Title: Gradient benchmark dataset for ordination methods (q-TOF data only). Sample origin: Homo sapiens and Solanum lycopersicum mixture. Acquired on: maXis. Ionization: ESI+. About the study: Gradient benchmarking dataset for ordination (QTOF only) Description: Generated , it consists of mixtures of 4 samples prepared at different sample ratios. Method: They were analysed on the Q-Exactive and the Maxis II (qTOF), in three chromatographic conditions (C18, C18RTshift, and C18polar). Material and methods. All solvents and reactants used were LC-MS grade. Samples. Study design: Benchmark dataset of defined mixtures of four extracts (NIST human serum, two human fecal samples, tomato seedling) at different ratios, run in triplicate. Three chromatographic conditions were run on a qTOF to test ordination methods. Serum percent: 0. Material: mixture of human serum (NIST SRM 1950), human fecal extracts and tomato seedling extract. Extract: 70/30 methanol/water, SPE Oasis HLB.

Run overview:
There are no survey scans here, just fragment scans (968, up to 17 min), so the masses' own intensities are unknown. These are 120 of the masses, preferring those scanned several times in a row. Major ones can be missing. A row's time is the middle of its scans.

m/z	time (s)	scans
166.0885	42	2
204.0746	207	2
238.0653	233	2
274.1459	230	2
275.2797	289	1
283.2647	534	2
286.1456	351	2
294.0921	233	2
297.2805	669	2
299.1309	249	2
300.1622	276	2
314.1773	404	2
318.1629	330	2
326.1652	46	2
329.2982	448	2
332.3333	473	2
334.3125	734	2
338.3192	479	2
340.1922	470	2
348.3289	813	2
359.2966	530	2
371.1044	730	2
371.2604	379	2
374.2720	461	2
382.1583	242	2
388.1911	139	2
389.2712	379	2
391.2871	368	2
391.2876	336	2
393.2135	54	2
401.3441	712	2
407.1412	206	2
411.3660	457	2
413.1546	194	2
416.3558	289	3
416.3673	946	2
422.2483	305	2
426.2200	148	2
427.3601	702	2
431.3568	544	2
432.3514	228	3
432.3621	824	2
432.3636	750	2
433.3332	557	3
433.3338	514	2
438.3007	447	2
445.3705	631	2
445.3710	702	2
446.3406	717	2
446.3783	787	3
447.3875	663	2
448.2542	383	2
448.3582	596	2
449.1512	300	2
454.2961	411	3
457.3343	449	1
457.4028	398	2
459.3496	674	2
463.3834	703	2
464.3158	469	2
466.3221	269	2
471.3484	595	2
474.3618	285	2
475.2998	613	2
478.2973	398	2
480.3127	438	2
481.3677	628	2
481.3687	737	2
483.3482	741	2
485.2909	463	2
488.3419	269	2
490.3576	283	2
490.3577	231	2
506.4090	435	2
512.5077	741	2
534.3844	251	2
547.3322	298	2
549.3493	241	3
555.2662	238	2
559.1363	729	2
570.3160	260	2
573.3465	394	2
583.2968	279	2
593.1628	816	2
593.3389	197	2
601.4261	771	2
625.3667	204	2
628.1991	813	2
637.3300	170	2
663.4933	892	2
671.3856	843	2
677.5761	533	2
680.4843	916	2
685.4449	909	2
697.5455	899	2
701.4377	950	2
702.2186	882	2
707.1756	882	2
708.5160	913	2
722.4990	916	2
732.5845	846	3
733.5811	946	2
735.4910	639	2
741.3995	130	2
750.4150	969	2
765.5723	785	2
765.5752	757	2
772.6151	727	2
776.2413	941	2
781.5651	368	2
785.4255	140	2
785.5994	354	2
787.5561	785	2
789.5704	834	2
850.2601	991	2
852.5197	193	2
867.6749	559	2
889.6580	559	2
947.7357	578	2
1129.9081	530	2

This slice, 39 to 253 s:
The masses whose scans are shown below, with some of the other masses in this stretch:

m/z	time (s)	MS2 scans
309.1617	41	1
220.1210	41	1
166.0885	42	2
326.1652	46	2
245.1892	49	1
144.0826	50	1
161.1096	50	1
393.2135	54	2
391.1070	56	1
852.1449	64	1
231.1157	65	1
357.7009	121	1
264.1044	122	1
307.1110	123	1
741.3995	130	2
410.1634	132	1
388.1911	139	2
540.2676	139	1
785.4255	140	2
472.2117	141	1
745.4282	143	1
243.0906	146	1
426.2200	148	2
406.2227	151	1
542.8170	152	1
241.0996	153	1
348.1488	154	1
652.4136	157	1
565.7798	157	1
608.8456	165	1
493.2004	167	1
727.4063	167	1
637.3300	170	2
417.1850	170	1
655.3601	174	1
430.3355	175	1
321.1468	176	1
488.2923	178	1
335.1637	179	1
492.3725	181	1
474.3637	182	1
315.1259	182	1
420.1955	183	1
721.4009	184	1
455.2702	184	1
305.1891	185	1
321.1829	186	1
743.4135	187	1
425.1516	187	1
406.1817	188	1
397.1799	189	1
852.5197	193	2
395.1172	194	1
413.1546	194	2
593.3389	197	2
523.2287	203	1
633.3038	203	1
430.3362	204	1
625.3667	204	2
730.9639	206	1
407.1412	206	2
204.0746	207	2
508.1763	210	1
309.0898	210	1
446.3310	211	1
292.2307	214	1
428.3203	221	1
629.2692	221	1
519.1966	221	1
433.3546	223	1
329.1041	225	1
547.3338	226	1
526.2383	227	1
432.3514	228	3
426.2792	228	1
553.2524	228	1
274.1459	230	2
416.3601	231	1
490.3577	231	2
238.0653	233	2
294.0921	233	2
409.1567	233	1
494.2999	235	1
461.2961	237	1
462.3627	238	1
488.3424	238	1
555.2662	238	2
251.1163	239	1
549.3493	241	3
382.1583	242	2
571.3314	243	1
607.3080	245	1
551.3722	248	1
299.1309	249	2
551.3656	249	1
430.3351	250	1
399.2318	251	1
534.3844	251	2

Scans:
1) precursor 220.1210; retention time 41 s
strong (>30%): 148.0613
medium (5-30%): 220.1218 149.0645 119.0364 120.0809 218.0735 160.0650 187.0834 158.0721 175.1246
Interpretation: Tentative composition C10H14N5O+. Estimated probability 0.66.
Chance of each structure for C10H13N5O [M+H]+: Zeatin, CC(=CCNc1nc[nH]c2ncnc1-2)CO 38% | none of these 62%
Annotated peaks: 148.0613: C6H6N5+ (C4H8O lost) | 120.0809: C8H10N+ | 119.0364: C7H5NO+•

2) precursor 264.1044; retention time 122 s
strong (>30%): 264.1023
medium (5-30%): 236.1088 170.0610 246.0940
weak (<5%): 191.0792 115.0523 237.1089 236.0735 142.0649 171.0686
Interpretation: The ion is C17H14NO2+. This scan alone may not settle the call.

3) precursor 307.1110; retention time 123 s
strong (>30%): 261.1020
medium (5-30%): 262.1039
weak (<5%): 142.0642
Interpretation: Likely formula C18H14N2O3 ([M+H]+, ion C18H15N2O3+). Estimated probability 0.92.
Annotated peaks: 261.1020: C17H13N2O+ (CH2O2 lost)

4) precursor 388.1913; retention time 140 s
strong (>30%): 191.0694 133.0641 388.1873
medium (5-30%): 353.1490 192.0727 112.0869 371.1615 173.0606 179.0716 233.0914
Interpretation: Likely formula C20H25N3O5 ([M+H]+, ion C20H26N3O5+). Estimated probability 0.84.
Annotated peaks: 388.1873: C20H26N3O5+ (precursor) | 353.1490: C20H21N2O4+ (H2O + NH3 lost) | 233.0914: C12H13N2O3+ | 191.0694: C11H11O3+ | 133.0641: C9H9O+ | 112.0869: C5H10N3+

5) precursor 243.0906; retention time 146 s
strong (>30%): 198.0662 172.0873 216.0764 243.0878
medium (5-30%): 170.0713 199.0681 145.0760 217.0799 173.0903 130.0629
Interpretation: [M+H]+ of C12H10N4O2, probably lumichrome, Cc1cc2nc3[nH]c(=O)[nH]c(=O)c3nc2cc1C. Estimated probability 0.71.
Chance of each structure for C12H10N4O2 [M+H]+: lumichrome, Cc1cc2nc3[nH]c(=O)[nH]c(=O)c3nc2cc1C 71% | none of these 29%
Annotated peaks: 243.0878: C12H11N4O2+ (precursor) | 216.0764: C11H10N3O2+ (HCN lost) | 198.0662: C11H8N3O+ (CH3NO lost) | 172.0873: C10H10N3+ (C2HNO2 lost) | 170.0713: C10H8N3+ (C2H3NO2 lost) | 145.0760: C9H9N2+ (C3H2N2O2 lost)

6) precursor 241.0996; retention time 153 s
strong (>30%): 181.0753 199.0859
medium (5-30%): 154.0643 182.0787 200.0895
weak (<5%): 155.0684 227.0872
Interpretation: Neutral losses: C2H2O to 199.0859, C2H4O2 to 181.0753. Formula candidates: C14H13N2O2+ 0.39. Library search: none.

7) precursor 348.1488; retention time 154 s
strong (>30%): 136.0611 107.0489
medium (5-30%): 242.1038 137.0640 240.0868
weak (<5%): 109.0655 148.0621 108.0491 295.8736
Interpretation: Likely formula C19H17N5O2 ([M+H]+, ion C19H18N5O2+). Estimated probability 0.74.
Annotated peaks: 242.1038: C12H12N5O+ | 240.0868: C12H10N5O+ | 148.0621: C6H6N5+ | 136.0611: C5H6N5+ | 109.0655: C7H9O+ | 107.0489: C7H7O+

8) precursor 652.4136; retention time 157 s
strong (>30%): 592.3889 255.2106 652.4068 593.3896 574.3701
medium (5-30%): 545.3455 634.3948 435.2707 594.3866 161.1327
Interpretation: Likely formula C35H57NO10 ([M+H]+, ion C35H58NO10+). Estimated probability 0.84.
Chance of each structure for C35H57NO10 [M+H]+: CC(=O)OC1CC(CO)CNC12OC1CC3C4CCC5CC(OC6OC(CO)C(O)C(O)C6O)CCC5(C)C4CCC3(C)C1C2C (in silico) 21% | none of these 79%
Annotated peaks: 652.4068: C35H58NO10+ (precursor) | 634.3948: C35H56NO9+ (H2O lost) | 545.3455: C32H49O7+ | 255.2106: C19H27+ | 161.1327: C12H17+

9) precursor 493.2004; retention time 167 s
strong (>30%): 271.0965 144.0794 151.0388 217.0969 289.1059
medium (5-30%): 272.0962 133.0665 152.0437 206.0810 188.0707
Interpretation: Tentative composition C27H29N2O7+. Estimated probability 0.52.
Annotated peaks: 289.1059: C16H17O5+ | 271.0965: C16H15O4+ | 217.0969: C12H13N2O2+ | 206.0810: C11H12NO3+ | 188.0707: C11H10NO2+ | 151.0388: C8H7O3+

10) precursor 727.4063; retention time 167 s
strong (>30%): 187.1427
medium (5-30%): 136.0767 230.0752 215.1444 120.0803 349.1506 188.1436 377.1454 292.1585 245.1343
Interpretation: Fragments with one fitting formula: 120.0803 C8H10N+. Formula: undetermined. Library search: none.

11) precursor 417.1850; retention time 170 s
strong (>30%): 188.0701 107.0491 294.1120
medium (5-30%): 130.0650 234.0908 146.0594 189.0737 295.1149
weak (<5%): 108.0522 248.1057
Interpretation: Likely formula C25H24N2O4 ([M+H]+, ion C25H25N2O4+). Estimated probability 0.99.
Annotated peaks: 294.1120: C18H16NO3+ | 248.1057: C17H14NO+ | 234.0908: C16H12NO+ | 188.0701: C11H10NO2+ | 146.0594: C9H8NO+ | 130.0650: C9H8N+ | 107.0491: C7H7O+

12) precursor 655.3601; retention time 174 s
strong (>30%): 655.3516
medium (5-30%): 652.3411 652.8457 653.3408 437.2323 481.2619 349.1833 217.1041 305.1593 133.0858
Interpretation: Fragments with one fitting formula: 133.0858 C6H13O3+. Formula: undetermined. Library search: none.

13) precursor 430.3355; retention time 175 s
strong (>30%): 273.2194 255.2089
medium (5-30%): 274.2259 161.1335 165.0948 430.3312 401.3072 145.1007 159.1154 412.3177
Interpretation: The ion is C27H44NO3+.

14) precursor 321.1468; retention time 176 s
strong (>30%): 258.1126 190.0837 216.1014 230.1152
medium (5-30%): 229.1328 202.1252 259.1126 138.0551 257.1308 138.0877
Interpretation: The ion is C16H21N2O5+. Estimated probability 0.91.
Annotated peaks: 258.1126: C15H16NO3+ (CH5NO2 lost) | 229.1328: C14H17N2O+ (C2H4O4 lost) | 216.1014: C13H14NO2+ | 138.0551: C7H8NO2+

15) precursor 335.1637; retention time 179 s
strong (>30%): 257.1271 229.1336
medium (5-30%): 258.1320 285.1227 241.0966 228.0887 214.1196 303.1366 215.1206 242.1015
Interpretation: Likely formula C17H22N2O5 ([M+H]+, ion C17H23N2O5+). Estimated probability 0.93.
Annotated peaks: 285.1227: C16H17N2O3+ | 257.1271: C15H17N2O2+ (C2H6O3 lost) | 242.1015: C11H16NO5+ (C6H7N lost) | 241.0966: C14H13N2O2+ | 229.1336: C14H17N2O+

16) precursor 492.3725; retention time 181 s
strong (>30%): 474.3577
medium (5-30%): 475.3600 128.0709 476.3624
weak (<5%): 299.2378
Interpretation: Likely formula C29H49NO5 ([M+H]+, ion C29H50NO5+). Estimated probability 0.91.
Annotated peaks: 474.3577: C29H48NO4+ (H2O lost) | 128.0709: C6H10NO2+

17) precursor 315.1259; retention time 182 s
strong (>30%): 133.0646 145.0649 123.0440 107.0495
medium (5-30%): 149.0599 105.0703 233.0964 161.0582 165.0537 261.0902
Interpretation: Likely formula C18H18O5 ([M+H]+, ion C18H19O5+). Estimated probability 0.92.
Chance of each structure for C18H18O5 [M+H]+: 5-Hydroxyenterolactone, O=C1OCC(Cc2cccc(O)c2)C1Cc1cc(O)cc(O)c1 21% | 4'-Hydroxyenterolactone, O=C1OCC(Cc2ccc(O)c(O)c2)C1Cc1cccc(O)c1 10% | 4-Hydroxyenterolactone, O=C1OCC(Cc2cccc(O)c2)C1Cc1ccc(O)c(O)c1 8% | 2-Hydroxyenterolactone, O=C1OCC(Cc2cccc(O)c2)C1Cc1cccc(O)c1O 4% | 6-Hydroxyenterolactone, O=C1OCC(Cc2cccc(O)c2)C1Cc1cc(O)ccc1O 4% | none of these 53%
Annotated peaks: 261.0902: C18H13O2+ (3 H2O lost) | 233.0964: C17H13O+ | 165.0537: C9H9O3+ | 149.0599: C9H9O2+ | 145.0649: C10H9O+ | 133.0646: C9H9O+ | 123.0440: C7H7O2+ | 107.0495: C7H7O+ | 105.0703: C8H9+

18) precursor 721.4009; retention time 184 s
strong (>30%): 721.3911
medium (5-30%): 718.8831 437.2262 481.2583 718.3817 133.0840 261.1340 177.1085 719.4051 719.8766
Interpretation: Formula: undetermined. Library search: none.

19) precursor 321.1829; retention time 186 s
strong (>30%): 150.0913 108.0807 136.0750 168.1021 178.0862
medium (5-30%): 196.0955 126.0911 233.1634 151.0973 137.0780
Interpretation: Likely formula C17H24N2O4 ([M+H]+, ion C17H25N2O4+). Estimated probability 0.89.
Annotated peaks: 233.1634: C14H21N2O+ (C3H4O3 lost) | 196.0955: C10H14NO3+ | 178.0862: C10H12NO2+ | 168.1021: C9H14NO2+ | 150.0913: C9H12NO+ | 136.0750: C8H10NO+ | 126.0911: C7H12NO+ | 108.0807: C7H10N+

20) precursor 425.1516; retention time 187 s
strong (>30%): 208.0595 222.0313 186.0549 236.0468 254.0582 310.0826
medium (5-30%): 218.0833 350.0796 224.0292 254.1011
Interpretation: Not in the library, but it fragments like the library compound (CCOC(O)=C1C(COCCN)=NC(C)=C(C(=O)OC)C1c1ccccc1Cl) offset by +15.9949 = +O. 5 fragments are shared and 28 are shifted. That gives C20H25ClN2O6 ([M+H]+). Likely change: an extra oxygen (hydroxylated or oxidized form). The link is tentative.
Annotated peaks: 350.0796: C17H17ClNO5+ (C3H9NO lost) | 310.0826: C15H17ClNO4+ | 254.0582: C12H13ClNO3+ | 236.0468: C12H11ClNO2+ | 222.0313: C11H9ClNO2+ | 218.0833: C15H10N2+• | 208.0595: C10H10NO4+ | 186.0549: C11H8NO2+

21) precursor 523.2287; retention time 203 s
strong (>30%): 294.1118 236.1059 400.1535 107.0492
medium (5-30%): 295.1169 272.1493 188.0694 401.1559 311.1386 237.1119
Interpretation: Tentative composition C32H31N2O5+. Estimated probability 0.69.
Annotated peaks: 400.1535: C25H22NO4+ | 311.1386: C18H19N2O3+ | 294.1118: C18H16NO3+ | 236.1059: C16H14NO+ | 188.0694: C11H10NO2+ | 107.0492: C7H7O+

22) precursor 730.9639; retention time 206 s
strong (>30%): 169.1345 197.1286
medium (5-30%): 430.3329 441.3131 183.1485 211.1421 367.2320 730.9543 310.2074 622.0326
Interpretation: Formula: undetermined. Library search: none.

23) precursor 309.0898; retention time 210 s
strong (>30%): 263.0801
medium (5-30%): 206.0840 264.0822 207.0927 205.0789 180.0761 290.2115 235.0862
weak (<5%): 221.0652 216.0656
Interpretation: Tentative composition C17H13N2O4+. This spectrum alone may not be enough to confirm it. Estimated probability 0.58.
Chance of each structure for C17H12N2O4 [M+H]+: Flazin, O=C(O)c1cc2c([nH]c3ccccc32)c(-c2ccc(CO)o2)n1 23% | Chaetominedione, O=c1[nH]c(=O)c(-c2ccc(CO)o2)c2[nH]c3ccccc3cc1-2 4% | none of these 73%
Annotated peaks: 263.0801: C16H11N2O2+ (CH2O2 lost) | 235.0862: C15H11N2O+ (C2H2O3 lost) | 216.0656: C12H10NO3+ (C5H3NO lost) | 206.0840: C14H10N2+•

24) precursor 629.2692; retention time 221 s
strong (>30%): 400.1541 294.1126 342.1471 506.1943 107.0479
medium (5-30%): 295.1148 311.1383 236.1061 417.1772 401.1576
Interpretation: Tentative composition C39H37N2O6+. Estimated probability 0.70.
Annotated peaks: 506.1943: C32H28NO5+ | 400.1541: C25H22NO4+ | 342.1471: C23H20NO2+ | 311.1383: C18H19N2O3+ | 294.1126: C18H16NO3+ | 236.1061: C16H14NO+ | 107.0479: C7H7O+

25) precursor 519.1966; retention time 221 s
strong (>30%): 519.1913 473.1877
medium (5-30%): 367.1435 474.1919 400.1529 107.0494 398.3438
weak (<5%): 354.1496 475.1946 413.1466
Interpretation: Neutral losses: CH2O2 to 473.1877. Fragments with one fitting formula: 107.0494 C7H7O+. Formula: undetermined. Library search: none.

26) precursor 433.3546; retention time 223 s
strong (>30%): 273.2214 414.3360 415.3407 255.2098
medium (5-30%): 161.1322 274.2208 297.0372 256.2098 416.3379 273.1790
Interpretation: Fragments with one fitting formula: 161.1322 C12H17+. Formula: undetermined. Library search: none.

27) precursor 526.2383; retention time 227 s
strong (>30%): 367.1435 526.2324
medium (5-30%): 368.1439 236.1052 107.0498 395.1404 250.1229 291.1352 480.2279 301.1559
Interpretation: Tentative composition C28H33FN3O6+. Estimated probability 0.80.
Annotated peaks: 526.2324: C28H33FN3O6+ (precursor) | 480.2279: C27H31FN3O4+ (CH2O2 lost) | 395.1404: C22H20FN2O4+ | 367.1435: C21H20FN2O3+ | 301.1559: C14H22FN2O4+ | 291.1352: C12H20FN2O5+

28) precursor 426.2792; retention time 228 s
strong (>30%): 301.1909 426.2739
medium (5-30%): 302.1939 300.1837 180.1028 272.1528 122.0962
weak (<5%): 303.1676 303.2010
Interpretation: Tentative composition C25H36N3O3+. Estimated probability 0.69.
Annotated peaks: 426.2739: C25H36N3O3+ (precursor) | 301.1909: C18H25N2O2+ | 300.1837: C18H24N2O2+• | 122.0962: C8H12N+

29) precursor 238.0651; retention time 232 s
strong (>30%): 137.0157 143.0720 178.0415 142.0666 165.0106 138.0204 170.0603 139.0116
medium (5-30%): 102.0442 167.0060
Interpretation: Tentative composition C12H13ClNO2+. This spectrum alone may not be enough to confirm it. Estimated probability 0.70.
Annotated peaks: 178.0415: C10H9ClN+ (C2H4O2 lost) | 170.0603: C11H8NO+ | 165.0106: C9H6ClO+ (C3H7NO lost) | 143.0720: C10H9N+• | 137.0157: C8H6Cl+

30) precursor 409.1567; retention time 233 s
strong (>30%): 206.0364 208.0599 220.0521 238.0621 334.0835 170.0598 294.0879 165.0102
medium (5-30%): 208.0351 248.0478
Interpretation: [M+H]+ of C20H25ClN2O5; best candidate, uncertain: amlodipine, CCOC(=O)C1=C(COCCN)NC(C)=C(C(=O)OC)C1c1ccccc1Cl. Estimated probability 0.61.
Chance of each structure for C20H25ClN2O5 [M+H]+: amlodipine, CCOC(=O)C1=C(COCCN)NC(C)=C(C(=O)OC)C1c1ccccc1Cl 61% | none of these 39%
Annotated peaks: 334.0835: C17H17ClNO4+ (C3H9NO lost) | 294.0879: C15H17ClNO3+ | 248.0478: C13H11ClNO2+ | 238.0621: C12H13ClNO2+ | 220.0521: C12H11ClNO+ | 208.0599: C10H10NO4+ | 206.0364: C11H9ClNO+ | 170.0598: C11H8NO+ | 165.0102: C9H6ClO+

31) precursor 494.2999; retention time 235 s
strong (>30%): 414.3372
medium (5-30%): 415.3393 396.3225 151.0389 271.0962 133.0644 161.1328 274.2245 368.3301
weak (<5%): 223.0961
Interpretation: Neutral losses: SO3 to 414.3372. Fragments with one fitting formula: 161.1328 C12H17+. Formula: undetermined. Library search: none.

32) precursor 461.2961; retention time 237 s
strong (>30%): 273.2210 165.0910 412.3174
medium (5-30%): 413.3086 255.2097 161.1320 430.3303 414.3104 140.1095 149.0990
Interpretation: Fragments with one fitting formula: 165.0910 C10H13O2+, 161.1320 C12H17+. Formula: undetermined. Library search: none.

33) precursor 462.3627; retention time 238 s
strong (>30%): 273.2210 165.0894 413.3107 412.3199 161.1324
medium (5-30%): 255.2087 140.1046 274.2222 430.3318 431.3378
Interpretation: Tentative composition C28H48NO4+. This scan alone may not settle the call. Estimated probability 0.82.
Annotated peaks: 430.3318: C27H44NO3+ (CH4O lost) | 412.3199: C27H42NO2+ | 273.2210: C19H29O+ | 161.1324: C12H17+

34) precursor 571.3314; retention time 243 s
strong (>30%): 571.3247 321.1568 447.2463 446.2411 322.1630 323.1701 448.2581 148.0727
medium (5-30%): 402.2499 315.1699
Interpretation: Tentative composition C32H44N4NaO4+. Estimated probability 0.66.
Annotated peaks: 571.3247: C32H44N4NaO4+ (precursor) | 447.2463: C25H34N3NaO3+• | 402.2499: C24H33N3NaO+ | 323.1701: C15H23N4O4+ | 321.1568: C18H22N2NaO2+ | 148.0727: C7H11NNaO+

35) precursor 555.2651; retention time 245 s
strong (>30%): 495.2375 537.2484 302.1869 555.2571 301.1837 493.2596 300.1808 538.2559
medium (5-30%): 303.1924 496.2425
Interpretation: Neutral losses: H2O to 537.2484, C2H4O2 to 495.2375. Formula: undetermined. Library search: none.

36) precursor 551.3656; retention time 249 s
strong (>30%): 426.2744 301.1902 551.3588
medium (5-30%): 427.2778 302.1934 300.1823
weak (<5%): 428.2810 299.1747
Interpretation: Tentative composition C32H47N4O4+. Estimated probability 0.50.
Annotated peaks: 551.3588: C32H47N4O4+ (precursor) | 426.2744: C25H36N3O3+ | 301.1902: C18H25N2O2+

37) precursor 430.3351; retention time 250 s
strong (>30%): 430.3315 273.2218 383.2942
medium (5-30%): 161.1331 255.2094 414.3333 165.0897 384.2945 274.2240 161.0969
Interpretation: The ion is C27H44NO3+. This scan alone may not settle the call. Estimated probability 0.95.
Annotated peaks: 430.3315: C27H44NO3+ (precursor) | 383.2942: C26H39O2+ (CH5NO lost) | 273.2218: C19H29O+ | 255.2094: C19H27+ | 165.0897: C10H13O2+ | 161.1331: C12H17+

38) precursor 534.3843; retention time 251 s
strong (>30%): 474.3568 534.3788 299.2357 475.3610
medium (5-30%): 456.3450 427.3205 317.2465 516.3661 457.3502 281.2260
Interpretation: Likely formula C31H51NO6 ([M+H]+, ion C31H52NO6+). Estimated probability 0.73.
Annotated peaks: 534.3788: C31H52NO6+ (precursor) | 516.3661: C31H50NO5+ (H2O lost) | 474.3568: C29H48NO4+ (C2H4O2 lost) | 456.3450: C29H46NO3+ (C2H6O3 lost) | 427.3205: C28H43O3+ | 317.2465: C21H33O2+ | 299.2357: C21H31O+ | 281.2260: C21H29+

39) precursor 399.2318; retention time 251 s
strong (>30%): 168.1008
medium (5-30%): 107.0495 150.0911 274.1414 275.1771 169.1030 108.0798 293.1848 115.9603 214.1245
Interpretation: Likely formula C23H30N2O4 ([M+H]+, ion C23H31N2O4+). This scan alone may not settle the call. Estimated probability 0.86.
Annotated peaks: 293.1848: C16H25N2O3+ | 168.1008: C9H14NO2+ | 150.0911: C9H12NO+ | 108.0798: C7H10N+ | 107.0495: C7H7O+

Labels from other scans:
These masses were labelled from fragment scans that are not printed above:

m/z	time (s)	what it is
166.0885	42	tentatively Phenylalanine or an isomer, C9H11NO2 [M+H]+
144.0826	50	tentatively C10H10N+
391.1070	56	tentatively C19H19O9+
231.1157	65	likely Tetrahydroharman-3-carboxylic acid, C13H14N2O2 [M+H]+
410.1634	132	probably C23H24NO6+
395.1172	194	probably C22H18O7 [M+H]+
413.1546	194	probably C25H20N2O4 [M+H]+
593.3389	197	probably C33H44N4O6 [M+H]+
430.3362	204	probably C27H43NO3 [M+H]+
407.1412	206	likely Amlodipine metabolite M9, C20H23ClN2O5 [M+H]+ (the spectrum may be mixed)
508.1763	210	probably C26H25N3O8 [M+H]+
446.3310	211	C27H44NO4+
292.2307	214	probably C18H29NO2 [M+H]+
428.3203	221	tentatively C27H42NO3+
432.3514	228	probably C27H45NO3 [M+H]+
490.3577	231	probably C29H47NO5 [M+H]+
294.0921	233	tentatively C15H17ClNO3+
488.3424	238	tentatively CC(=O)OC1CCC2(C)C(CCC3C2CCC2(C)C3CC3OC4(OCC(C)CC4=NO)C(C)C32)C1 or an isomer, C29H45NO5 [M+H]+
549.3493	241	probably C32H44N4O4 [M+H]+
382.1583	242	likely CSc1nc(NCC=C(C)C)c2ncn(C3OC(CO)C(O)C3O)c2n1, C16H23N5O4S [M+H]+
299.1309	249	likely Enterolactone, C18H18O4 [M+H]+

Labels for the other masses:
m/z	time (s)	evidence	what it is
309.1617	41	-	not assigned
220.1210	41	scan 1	tentatively C10H14N5O+
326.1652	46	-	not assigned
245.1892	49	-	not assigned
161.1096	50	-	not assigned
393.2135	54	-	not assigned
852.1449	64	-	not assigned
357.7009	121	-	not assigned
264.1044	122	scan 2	probably C17H14NO2+
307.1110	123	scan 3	probably C18H14N2O3 [M+H]+
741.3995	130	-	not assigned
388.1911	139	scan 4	probably C20H25N3O5 [M+H]+
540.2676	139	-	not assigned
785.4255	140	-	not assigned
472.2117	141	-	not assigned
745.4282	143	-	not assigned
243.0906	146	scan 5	likely lumichrome, C12H10N4O2 [M+H]+
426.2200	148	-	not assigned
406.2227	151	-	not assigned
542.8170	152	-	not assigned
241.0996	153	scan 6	not assigned
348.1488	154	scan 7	probably C19H17N5O2 [M+H]+
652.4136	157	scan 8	probably C35H57NO10 [M+H]+
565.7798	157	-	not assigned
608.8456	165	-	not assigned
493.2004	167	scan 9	tentatively C27H29N2O7+
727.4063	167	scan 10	not assigned
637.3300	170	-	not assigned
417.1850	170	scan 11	probably C25H24N2O4 [M+H]+
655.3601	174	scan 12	not assigned
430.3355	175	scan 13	probably C27H44NO3+
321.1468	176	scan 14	C16H21N2O5+
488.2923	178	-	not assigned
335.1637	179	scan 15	probably C17H22N2O5 [M+H]+
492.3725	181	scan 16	probably C29H49NO5 [M+H]+
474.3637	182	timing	probably [M+H-H2O]+ of the molecule that gives 492.3725 (C29H49NO5)
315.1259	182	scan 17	probably C18H18O5 [M+H]+
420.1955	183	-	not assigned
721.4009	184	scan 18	not assigned
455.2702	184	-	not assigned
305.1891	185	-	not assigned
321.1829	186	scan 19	probably C17H24N2O4 [M+H]+
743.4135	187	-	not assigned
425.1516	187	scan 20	probably C20H25ClN2O6 [M+H]+
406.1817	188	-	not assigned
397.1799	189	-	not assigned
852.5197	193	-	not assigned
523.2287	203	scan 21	tentatively C32H31N2O5+
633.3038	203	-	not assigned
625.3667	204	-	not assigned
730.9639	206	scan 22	not assigned
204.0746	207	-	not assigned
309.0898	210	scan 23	tentatively C17H13N2O4+
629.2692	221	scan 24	tentatively C39H37N2O6+
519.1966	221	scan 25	not assigned
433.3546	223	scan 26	not assigned
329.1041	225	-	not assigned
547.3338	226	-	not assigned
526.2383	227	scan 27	tentatively C28H33FN3O6+
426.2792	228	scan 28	tentatively C25H36N3O3+
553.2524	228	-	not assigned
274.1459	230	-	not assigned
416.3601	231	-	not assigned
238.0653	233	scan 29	tentatively C12H13ClNO2+
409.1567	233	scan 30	tentatively amlodipine, C20H25ClN2O5 [M+H]+
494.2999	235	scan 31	not assigned
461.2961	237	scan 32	not assigned
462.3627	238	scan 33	tentatively C28H48NO4+
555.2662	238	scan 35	not assigned
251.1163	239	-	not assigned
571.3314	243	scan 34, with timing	probably [M+Na]+ of the molecule that gives 549.3493 (C32H44N4O4)
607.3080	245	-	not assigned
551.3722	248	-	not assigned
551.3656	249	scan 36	tentatively C32H47N4O4+
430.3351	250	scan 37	probably C27H44NO3+
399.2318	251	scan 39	probably C23H30N2O4 [M+H]+
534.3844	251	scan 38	probably C31H51NO6 [M+H]+

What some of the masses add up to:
- At 181 s, 2 masses probably come from one molecule, C29H49NO5: 492.3725 [M+H]+ and 474.3637 [M+H-H2O]+.
- At 241 s, 2 masses probably come from one molecule, C32H44N4O4: 549.3493 [M+H]+ and 571.3314 [M+Na]+.